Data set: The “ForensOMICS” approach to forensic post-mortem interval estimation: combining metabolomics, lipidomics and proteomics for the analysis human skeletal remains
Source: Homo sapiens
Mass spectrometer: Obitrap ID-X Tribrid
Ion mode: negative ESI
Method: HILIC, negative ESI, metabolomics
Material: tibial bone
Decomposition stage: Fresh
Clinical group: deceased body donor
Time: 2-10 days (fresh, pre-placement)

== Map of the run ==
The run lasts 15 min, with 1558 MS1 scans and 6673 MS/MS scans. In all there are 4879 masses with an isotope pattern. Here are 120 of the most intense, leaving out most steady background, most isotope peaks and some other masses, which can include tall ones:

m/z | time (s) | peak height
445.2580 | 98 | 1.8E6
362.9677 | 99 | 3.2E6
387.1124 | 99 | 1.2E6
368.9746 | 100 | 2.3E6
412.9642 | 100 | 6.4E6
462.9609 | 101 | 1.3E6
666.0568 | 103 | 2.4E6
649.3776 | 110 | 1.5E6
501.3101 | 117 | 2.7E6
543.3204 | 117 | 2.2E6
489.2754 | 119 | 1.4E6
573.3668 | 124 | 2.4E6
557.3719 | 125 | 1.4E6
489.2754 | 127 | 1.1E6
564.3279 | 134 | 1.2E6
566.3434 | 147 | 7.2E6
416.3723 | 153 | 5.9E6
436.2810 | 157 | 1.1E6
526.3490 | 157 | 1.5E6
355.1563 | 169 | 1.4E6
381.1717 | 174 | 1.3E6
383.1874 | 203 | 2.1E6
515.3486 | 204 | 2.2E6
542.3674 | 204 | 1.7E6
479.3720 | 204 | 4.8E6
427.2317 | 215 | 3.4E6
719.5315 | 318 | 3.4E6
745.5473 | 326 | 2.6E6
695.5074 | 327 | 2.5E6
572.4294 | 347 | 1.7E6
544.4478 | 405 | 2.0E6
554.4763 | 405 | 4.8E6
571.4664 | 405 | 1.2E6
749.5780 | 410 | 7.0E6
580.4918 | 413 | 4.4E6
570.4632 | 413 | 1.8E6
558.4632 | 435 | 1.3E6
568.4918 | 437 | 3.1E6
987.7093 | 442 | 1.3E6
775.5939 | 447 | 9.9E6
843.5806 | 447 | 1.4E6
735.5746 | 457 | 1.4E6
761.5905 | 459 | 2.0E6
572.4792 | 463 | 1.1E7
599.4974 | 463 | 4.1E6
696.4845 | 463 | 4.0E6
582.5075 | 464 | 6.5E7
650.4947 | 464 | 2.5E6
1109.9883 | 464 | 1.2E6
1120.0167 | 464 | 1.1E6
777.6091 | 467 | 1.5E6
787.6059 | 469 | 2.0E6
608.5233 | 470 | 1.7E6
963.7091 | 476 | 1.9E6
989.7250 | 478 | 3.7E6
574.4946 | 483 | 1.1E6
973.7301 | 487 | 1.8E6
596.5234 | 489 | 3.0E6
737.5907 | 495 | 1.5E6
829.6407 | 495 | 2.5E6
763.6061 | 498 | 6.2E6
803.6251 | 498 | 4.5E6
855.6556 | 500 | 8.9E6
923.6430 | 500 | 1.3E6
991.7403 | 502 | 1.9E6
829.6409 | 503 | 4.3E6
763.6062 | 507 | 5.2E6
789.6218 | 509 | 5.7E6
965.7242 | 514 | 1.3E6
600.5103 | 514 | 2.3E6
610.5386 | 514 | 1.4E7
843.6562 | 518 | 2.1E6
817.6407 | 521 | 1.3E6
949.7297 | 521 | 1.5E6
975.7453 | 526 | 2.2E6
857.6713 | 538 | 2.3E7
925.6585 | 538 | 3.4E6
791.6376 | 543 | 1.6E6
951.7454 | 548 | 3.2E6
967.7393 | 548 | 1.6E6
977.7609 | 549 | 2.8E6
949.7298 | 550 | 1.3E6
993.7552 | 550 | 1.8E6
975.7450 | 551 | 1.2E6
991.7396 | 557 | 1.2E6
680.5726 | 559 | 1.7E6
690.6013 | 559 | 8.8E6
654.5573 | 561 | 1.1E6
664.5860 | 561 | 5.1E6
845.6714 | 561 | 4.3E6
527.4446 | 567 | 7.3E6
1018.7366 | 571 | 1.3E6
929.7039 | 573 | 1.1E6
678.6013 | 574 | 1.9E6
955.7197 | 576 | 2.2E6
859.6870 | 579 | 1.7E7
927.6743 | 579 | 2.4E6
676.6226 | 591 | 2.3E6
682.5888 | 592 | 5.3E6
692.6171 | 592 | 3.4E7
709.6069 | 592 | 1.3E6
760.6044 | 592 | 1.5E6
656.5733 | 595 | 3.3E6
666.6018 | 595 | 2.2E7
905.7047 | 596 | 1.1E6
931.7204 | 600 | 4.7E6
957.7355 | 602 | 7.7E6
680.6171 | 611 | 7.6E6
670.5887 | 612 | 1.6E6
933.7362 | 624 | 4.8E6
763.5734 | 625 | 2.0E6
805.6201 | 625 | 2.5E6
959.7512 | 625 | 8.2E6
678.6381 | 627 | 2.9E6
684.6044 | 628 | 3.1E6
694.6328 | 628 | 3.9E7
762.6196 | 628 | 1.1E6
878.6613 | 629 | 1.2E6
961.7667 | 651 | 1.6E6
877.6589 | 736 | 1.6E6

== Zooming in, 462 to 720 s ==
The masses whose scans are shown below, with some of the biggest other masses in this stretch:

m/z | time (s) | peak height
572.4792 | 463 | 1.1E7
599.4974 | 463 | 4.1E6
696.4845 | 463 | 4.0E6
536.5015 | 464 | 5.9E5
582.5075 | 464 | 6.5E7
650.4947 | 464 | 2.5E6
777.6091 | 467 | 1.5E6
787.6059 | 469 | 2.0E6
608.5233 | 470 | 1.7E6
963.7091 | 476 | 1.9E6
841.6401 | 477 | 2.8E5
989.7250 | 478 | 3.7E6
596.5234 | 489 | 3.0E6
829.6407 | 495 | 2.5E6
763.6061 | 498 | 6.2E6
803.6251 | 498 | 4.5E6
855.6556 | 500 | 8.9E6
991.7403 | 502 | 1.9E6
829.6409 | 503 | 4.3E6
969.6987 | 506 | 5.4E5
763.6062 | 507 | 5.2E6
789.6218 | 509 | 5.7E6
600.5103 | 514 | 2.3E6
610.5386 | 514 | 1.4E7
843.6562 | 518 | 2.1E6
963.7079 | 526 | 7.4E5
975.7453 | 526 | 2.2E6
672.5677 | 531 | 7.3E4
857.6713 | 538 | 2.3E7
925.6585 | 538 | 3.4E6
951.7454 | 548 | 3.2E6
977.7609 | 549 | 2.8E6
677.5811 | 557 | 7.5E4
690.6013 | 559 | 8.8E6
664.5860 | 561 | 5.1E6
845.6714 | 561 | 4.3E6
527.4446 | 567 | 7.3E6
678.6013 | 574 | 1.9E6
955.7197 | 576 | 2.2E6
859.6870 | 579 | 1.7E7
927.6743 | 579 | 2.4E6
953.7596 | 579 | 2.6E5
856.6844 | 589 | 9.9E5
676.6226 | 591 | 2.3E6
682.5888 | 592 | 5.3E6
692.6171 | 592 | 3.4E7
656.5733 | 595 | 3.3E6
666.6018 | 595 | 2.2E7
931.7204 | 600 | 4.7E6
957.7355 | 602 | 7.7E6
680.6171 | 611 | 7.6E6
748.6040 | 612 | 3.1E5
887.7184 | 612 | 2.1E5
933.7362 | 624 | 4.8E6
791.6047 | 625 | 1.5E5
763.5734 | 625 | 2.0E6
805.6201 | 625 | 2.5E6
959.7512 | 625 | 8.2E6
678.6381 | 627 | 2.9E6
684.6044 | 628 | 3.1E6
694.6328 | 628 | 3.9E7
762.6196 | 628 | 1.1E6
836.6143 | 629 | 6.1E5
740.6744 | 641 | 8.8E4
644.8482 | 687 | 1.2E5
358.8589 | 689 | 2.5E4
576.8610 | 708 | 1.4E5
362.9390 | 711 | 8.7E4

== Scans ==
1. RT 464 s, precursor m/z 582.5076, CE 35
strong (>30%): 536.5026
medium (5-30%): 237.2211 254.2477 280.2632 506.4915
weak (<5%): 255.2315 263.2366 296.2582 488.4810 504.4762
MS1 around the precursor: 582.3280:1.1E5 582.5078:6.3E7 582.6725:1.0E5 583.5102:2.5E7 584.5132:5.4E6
Composition C35H68NO5-; not identified further. Estimated probability 1.00.
Peaks:
237.2211 C16H29O-
254.2477 C16H32NO-
280.2632 C18H34NO-
504.4762 C33H62NO2- (loss of C2H6O3)
506.4915 C33H64NO2- (loss of C2H4O3)
536.5026 C34H66NO3- (loss of CH2O2)

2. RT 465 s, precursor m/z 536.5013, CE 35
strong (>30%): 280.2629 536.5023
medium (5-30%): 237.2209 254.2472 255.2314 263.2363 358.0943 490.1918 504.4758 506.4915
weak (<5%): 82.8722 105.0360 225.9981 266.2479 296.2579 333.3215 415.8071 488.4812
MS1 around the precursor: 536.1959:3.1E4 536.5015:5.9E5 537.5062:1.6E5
Elutes with scan 1, and together they fit one molecule, C34H67NO3, as [M+HCOO]- there and [M-H]- here. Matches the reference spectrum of Cer 34:1;O2: C34H67NO3, ion [M-H]-.
Peaks:
237.2209 C16H29O-
254.2472 C16H32NO-
255.2314 C16H31O2-
263.2363 C18H31O-
280.2629 C18H34NO-
296.2579 C18H34NO2-
488.4812 C33H62NO- (loss of CH4O2)
504.4758 C33H62NO2- (loss of CH4O)
506.4915 C33H64NO2- (loss of CH2O)
536.5023 C34H66NO3- precursor

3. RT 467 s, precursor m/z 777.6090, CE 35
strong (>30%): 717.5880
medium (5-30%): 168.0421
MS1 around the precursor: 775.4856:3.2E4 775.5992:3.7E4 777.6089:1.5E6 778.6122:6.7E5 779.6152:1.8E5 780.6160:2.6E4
[M+HCOO]- of SM 36:0;O2, C41H85N2O6P. Estimated probability 0.96.
Peaks:
168.0421 C4H11NO4P-
717.5880 C40H82N2O6P- (loss of C2H4O2)

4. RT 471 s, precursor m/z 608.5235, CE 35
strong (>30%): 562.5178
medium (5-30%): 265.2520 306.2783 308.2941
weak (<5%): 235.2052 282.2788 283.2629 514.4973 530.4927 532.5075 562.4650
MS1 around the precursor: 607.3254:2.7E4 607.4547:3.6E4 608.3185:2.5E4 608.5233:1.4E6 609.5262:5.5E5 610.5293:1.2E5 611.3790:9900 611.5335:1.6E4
Composition C37H70NO5-; not identified further. Estimated probability 1.00.
Peaks:
235.2052 C16H27O-
265.2520 C18H33O-
306.2783 C20H36NO-
308.2941 C20H38NO-
532.5075 C35H66NO2- (loss of C2H4O3)
562.5178 C36H68NO3- (loss of CH2O2)

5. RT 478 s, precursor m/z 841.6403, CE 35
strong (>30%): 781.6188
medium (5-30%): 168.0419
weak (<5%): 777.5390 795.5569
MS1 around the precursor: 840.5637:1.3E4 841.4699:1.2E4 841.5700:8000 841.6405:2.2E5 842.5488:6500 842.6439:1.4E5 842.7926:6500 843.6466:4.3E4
Composition C47H90N2O8P-; not identified further. Estimated probability 0.99.
Peaks:
168.0419 C4H11NO4P-
781.6188 C45H86N2O6P- (loss of C2H4O2)

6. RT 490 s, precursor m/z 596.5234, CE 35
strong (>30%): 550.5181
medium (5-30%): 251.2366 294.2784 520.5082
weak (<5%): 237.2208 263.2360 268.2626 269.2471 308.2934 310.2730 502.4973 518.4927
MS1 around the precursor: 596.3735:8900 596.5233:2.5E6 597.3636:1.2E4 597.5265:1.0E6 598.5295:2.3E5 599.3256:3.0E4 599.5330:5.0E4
Cer 35:1;O2, C35H69NO3, [M+HCOO]- (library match).
Peaks:
237.2208 C16H29O-
251.2366 C17H31O-
263.2360 C18H31O-
268.2626 C17H34NO-
269.2471 C17H33O2-
294.2784 C19H36NO-
502.4973 C34H64NO- (loss of C2H6O4)
550.5181 C35H68NO3- (loss of CH2O2)

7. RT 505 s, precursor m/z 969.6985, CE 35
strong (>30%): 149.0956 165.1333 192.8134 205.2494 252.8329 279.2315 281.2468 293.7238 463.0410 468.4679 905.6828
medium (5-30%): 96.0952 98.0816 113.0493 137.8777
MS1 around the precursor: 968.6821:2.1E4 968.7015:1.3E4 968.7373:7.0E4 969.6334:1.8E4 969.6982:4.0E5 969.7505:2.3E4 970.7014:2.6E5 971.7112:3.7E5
Ion formula probably C56H98NaO11-. Another ion of the same compound would help confirm this. Estimated probability 0.69.
Peaks:
905.6828 C55H94NaO8- (loss of CH2O2 + H2O)

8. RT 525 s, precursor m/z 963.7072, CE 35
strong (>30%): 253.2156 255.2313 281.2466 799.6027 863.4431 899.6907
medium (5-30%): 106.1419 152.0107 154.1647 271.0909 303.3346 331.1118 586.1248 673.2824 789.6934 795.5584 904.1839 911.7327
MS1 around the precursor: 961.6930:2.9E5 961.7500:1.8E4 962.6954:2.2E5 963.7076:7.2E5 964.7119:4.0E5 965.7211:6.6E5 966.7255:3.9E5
Ion formula probably C56H99O12-. Another ion of the same compound would help confirm this. Estimated probability 0.58.
Peaks:
253.2156 C16H29O2-
255.2313 C16H31O2-
281.2466 C18H33O2-
331.1118 C25H15O-
789.6934 C50H93O6- (loss of C6H6O6)
795.5584 C45H79O11- (loss of C11H20O)
799.6027 C49H83O8- (loss of C7H16O4)
899.6907 C55H95O9- (loss of CH2O2 + H2O)

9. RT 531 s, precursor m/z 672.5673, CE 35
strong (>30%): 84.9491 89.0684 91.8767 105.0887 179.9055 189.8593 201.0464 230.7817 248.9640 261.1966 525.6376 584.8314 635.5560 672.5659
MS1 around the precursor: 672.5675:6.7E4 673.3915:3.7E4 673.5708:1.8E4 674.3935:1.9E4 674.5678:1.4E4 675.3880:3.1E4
Likely inorganic or metal-containing ion. Estimated probability 0.65.

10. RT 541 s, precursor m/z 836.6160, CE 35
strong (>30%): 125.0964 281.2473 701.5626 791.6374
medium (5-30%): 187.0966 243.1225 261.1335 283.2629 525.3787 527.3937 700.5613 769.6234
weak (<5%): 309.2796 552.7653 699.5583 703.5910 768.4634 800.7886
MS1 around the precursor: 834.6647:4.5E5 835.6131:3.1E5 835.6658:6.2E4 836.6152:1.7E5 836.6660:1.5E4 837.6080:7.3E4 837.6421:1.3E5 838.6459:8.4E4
Ion formula probably C48H87NO8P-. Estimated probability 0.57.
Peaks:
125.0964 C8H13O-
187.0966 C9H15O4-
243.1225 C12H19O5-
281.2473 C18H33O2-
283.2629 C18H35O2-
309.2796 C20H37O2-
701.5626 C44H78O4P- (loss of C4H9NO4)

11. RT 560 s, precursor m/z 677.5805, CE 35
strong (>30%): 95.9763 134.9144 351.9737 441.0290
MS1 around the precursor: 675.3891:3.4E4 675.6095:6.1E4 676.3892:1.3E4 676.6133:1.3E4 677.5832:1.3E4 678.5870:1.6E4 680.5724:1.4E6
Likely inorganic or metal-containing ion. Estimated probability 0.65.

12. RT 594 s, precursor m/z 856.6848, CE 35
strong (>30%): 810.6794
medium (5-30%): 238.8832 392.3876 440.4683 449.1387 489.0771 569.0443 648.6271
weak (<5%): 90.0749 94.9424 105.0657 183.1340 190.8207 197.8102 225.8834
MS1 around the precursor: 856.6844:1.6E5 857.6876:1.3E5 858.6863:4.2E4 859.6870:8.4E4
Ion formula probably C49H94NO10-. This scan alone may not settle the call. Estimated probability 0.73.
Peaks:
392.3876 C26H50NO-
648.6271 C42H82NO3-
810.6794 C48H92NO8- (loss of CH2O2)

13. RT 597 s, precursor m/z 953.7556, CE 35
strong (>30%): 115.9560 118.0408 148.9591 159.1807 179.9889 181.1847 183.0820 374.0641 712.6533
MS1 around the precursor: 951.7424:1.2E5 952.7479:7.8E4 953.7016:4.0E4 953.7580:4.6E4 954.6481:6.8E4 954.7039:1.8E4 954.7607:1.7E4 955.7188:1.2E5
Ion formula probably C63H99O6-. The selected precursor is its M+2 isotope peak.

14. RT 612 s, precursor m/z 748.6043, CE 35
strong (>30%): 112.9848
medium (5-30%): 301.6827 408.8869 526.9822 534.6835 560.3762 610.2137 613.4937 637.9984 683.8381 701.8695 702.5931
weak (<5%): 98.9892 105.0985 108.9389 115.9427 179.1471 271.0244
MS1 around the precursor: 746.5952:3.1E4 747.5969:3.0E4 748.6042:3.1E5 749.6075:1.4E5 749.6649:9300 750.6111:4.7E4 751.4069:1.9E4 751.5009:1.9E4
Composition C43H83NNaO7-; not identified further. Another ion of the same compound would help confirm this. Estimated probability 0.98.
Peaks:
112.9848 C2H2NaO4-
702.5931 C42H81NNaO5- (loss of CH2O2)

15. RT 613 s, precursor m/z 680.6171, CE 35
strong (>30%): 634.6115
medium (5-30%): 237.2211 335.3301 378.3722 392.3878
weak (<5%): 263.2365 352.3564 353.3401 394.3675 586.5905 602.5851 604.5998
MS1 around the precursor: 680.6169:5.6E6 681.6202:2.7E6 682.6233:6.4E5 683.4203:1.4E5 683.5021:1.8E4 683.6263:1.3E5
Composition C42H82NO5-; not identified further. Estimated probability 1.00. Class: Sphingolipids.
Peaks:
237.2211 C16H29O-
335.3301 C23H43O-
378.3722 C25H48NO-
392.3878 C26H50NO-
586.5905 C40H76NO- (loss of C2H6O4)
604.5998 C40H78NO2- (loss of C2H4O3)
634.6115 C41H80NO3- (loss of CH2O2)

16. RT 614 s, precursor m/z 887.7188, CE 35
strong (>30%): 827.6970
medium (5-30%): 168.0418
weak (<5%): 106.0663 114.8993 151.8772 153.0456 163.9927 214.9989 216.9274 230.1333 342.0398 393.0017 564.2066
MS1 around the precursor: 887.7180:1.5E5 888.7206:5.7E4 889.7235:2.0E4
Fragments are those of a sphingomyelin. Mass fits SM 44:1;O2, C49H99N2O6P, as [M+HCOO]-.
Peaks:
168.0418 C4H11NO4P-
827.6970 C48H96N2O6P- (loss of C2H4O2)

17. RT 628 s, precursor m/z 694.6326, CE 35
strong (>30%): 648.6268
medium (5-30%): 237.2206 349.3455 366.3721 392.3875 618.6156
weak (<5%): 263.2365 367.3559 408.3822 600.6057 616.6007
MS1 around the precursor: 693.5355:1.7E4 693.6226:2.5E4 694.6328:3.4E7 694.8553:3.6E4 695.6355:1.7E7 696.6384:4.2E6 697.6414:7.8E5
Composition C43H84NO5-; not identified further. Estimated probability 1.00.
Peaks:
237.2206 C16H29O-
349.3455 C24H45O-
366.3721 C24H48NO-
367.3559 C24H47O2-
392.3875 C26H50NO-
618.6156 C41H80NO2- (loss of C2H4O3)
648.6268 C42H82NO3- (loss of CH2O2)

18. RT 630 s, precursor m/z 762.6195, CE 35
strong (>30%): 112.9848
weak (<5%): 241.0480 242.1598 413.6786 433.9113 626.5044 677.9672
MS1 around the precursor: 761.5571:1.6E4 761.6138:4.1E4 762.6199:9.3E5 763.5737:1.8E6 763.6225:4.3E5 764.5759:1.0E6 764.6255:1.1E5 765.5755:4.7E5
Appears at about the same time as scan 17, and the two masses fit one molecule, C42H83NO3, as [M+HCOO]- there and [M+HCOO+HCOONa]- here. That would make the ion C44H85NNaO7-.
Peaks:
112.9848 C2H2NaO4-

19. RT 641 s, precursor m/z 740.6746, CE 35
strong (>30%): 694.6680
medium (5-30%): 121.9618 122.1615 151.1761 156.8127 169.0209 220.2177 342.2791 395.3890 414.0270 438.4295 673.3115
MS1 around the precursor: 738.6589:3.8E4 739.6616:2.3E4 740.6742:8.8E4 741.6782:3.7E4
Composition C45H90NO6-; not identified further. Estimated probability 1.00. Class: Sphingolipids.
Peaks:
342.2791 C23H36NO-
395.3890 C26H51O2-
438.4295 C28H56NO2-
694.6680 C44H88NO4- (loss of CH2O2)

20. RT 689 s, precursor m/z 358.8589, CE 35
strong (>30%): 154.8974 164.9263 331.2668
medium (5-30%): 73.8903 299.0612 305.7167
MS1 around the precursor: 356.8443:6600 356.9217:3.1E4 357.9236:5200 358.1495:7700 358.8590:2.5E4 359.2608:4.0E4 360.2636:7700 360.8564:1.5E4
Likely inorganic or metal-containing ion. Estimated probability 0.80. The spectrum may be mixed.

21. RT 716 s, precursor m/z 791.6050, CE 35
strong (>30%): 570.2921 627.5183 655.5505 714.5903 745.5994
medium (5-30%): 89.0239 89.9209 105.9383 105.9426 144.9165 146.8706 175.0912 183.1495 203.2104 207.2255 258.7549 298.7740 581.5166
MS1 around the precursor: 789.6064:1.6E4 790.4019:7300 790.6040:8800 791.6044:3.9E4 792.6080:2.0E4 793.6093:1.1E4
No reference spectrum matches. No formula scored well. Mass differences fit CH2O2 to 745.5994.

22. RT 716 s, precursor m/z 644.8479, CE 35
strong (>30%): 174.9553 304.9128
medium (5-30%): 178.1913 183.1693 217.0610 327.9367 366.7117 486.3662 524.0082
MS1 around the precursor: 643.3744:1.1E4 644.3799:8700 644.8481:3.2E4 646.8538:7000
Likely inorganic or metal-containing ion. This scan alone may not settle the call. Estimated probability 0.78.

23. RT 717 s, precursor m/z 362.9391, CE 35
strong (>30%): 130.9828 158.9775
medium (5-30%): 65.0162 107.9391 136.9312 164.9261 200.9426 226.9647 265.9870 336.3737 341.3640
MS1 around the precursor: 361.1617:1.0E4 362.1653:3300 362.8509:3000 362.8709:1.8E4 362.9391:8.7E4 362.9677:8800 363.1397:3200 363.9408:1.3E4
Likely inorganic or metal-containing ion. Estimated probability 0.80.

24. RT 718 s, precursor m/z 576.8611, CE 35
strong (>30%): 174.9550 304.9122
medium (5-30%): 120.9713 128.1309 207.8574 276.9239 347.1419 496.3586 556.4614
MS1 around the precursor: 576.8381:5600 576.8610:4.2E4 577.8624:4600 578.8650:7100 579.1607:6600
Likely inorganic or metal-containing ion. Estimated probability 0.65.

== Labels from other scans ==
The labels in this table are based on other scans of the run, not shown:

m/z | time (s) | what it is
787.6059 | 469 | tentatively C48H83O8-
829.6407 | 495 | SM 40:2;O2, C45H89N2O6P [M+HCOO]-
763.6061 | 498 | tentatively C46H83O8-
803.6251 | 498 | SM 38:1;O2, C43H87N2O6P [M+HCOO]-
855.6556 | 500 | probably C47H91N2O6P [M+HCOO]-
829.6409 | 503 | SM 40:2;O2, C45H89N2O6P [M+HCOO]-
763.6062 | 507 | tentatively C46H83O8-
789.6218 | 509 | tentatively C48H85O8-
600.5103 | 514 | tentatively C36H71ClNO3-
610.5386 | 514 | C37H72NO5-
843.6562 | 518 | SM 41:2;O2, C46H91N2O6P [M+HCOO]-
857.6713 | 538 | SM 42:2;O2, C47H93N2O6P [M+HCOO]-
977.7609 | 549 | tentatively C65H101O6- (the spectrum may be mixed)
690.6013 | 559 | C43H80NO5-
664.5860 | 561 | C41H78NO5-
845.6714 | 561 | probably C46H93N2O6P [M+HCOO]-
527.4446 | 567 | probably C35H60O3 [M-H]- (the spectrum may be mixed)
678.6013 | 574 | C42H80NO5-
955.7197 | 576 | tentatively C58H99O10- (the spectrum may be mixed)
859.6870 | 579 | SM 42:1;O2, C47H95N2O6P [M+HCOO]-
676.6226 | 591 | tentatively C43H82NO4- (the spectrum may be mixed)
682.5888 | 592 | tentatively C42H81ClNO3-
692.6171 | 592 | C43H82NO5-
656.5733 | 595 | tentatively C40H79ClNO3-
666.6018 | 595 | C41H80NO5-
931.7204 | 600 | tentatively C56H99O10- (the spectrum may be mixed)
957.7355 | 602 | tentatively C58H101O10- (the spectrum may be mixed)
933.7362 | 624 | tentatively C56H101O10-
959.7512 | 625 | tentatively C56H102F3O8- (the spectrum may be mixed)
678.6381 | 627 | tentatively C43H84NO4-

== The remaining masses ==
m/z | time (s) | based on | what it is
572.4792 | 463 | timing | probably [M+Cl]- of the molecule that gives 536.5015 (putatively Cer 34:1;O2)
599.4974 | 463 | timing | probably [M+NO3]- of the molecule that gives 536.5015 (putatively Cer 34:1;O2)
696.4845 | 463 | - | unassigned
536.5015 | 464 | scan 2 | putatively Cer 34:1;O2, C34H67NO3 [M-H]-
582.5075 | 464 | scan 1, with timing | probably [M+HCOO]- of the molecule that gives 536.5015 (putatively Cer 34:1;O2)
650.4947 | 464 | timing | probably [M+CF3COO]- of the molecule that gives 536.5015 (putatively Cer 34:1;O2)
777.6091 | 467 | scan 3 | SM 36:0;O2, C41H85N2O6P [M+HCOO]-
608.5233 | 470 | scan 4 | C37H70NO5-
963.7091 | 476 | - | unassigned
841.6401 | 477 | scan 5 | C47H90N2O8P-
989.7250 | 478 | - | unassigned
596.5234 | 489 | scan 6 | putatively Cer 35:1;O2, C35H69NO3 [M+HCOO]-
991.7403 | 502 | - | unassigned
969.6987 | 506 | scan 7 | tentatively C56H98NaO11-
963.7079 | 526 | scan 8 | tentatively C56H99O12-
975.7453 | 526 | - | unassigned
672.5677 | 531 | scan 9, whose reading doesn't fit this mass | unassigned
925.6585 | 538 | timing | probably [M+HCOO+HCOONa]- of the molecule that gives 857.6713 (SM 42:2;O2)
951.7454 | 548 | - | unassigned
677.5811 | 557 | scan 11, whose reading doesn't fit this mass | unassigned
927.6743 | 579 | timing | probably [M+HCOO+HCOONa]- of the molecule that gives 859.6870 (SM 42:1;O2)
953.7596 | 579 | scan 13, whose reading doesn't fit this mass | unassigned
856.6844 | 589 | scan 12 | tentatively C49H94NO10-
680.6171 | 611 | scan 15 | C42H82NO5-
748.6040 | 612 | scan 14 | probably C43H83NNaO7-
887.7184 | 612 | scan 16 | SM 44:1;O2, C49H99N2O6P [M+HCOO]-
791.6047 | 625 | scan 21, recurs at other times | unassigned (perhaps background, or a peak's tail)
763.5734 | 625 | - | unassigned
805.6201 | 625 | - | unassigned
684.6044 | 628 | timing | probably [M+Cl]- of the molecule that gives 694.6328 (C42H83NO3)
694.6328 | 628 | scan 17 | C43H84NO5-, which with 684.6044 and 762.6196 fits [M+HCOO]- of C42H83NO3
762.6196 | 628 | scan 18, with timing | probably [M+HCOO+HCOONa]- of the molecule that gives 694.6328 (C42H83NO3)
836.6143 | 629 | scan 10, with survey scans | probably an isotope peak of 835.6122, and not the ion that its scan alone suggests
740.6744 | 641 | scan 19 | C45H90NO6-
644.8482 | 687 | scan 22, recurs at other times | probably an inorganic or metal-containing ion (perhaps background, or a peak's tail)
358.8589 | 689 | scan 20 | probably an inorganic or metal-containing ion
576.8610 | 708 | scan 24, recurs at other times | probably an inorganic or metal-containing ion (perhaps background, or a peak's tail)
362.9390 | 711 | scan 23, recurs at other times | probably an inorganic or metal-containing ion (perhaps background, or a peak's tail)

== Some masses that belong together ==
- At 464 s, 5 masses probably come from one molecule, putatively Cer 34:1;O2 (C34H67NO3): 536.5015 [M-H]-, 582.5075 [M+HCOO]-, 572.4792 [M+Cl]-, 599.4974 [M+NO3]- and 650.4947 [M+CF3COO]-.
- At 538 s, 2 masses probably come from one molecule, SM 42:2;O2 (C47H93N2O6P): 857.6713 [M+HCOO]- and 925.6585 [M+HCOO+HCOONa]-.
- At 579 s, 2 masses probably come from one molecule, SM 42:1;O2 (C47H95N2O6P): 859.6870 [M+HCOO]- and 927.6743 [M+HCOO+HCOONa]-.
- At 628 s, 3 masses probably come from one molecule, C42H83NO3: 694.6328 [M+HCOO]-, 684.6044 [M+Cl]- and 762.6196 [M+HCOO+HCOONa]-.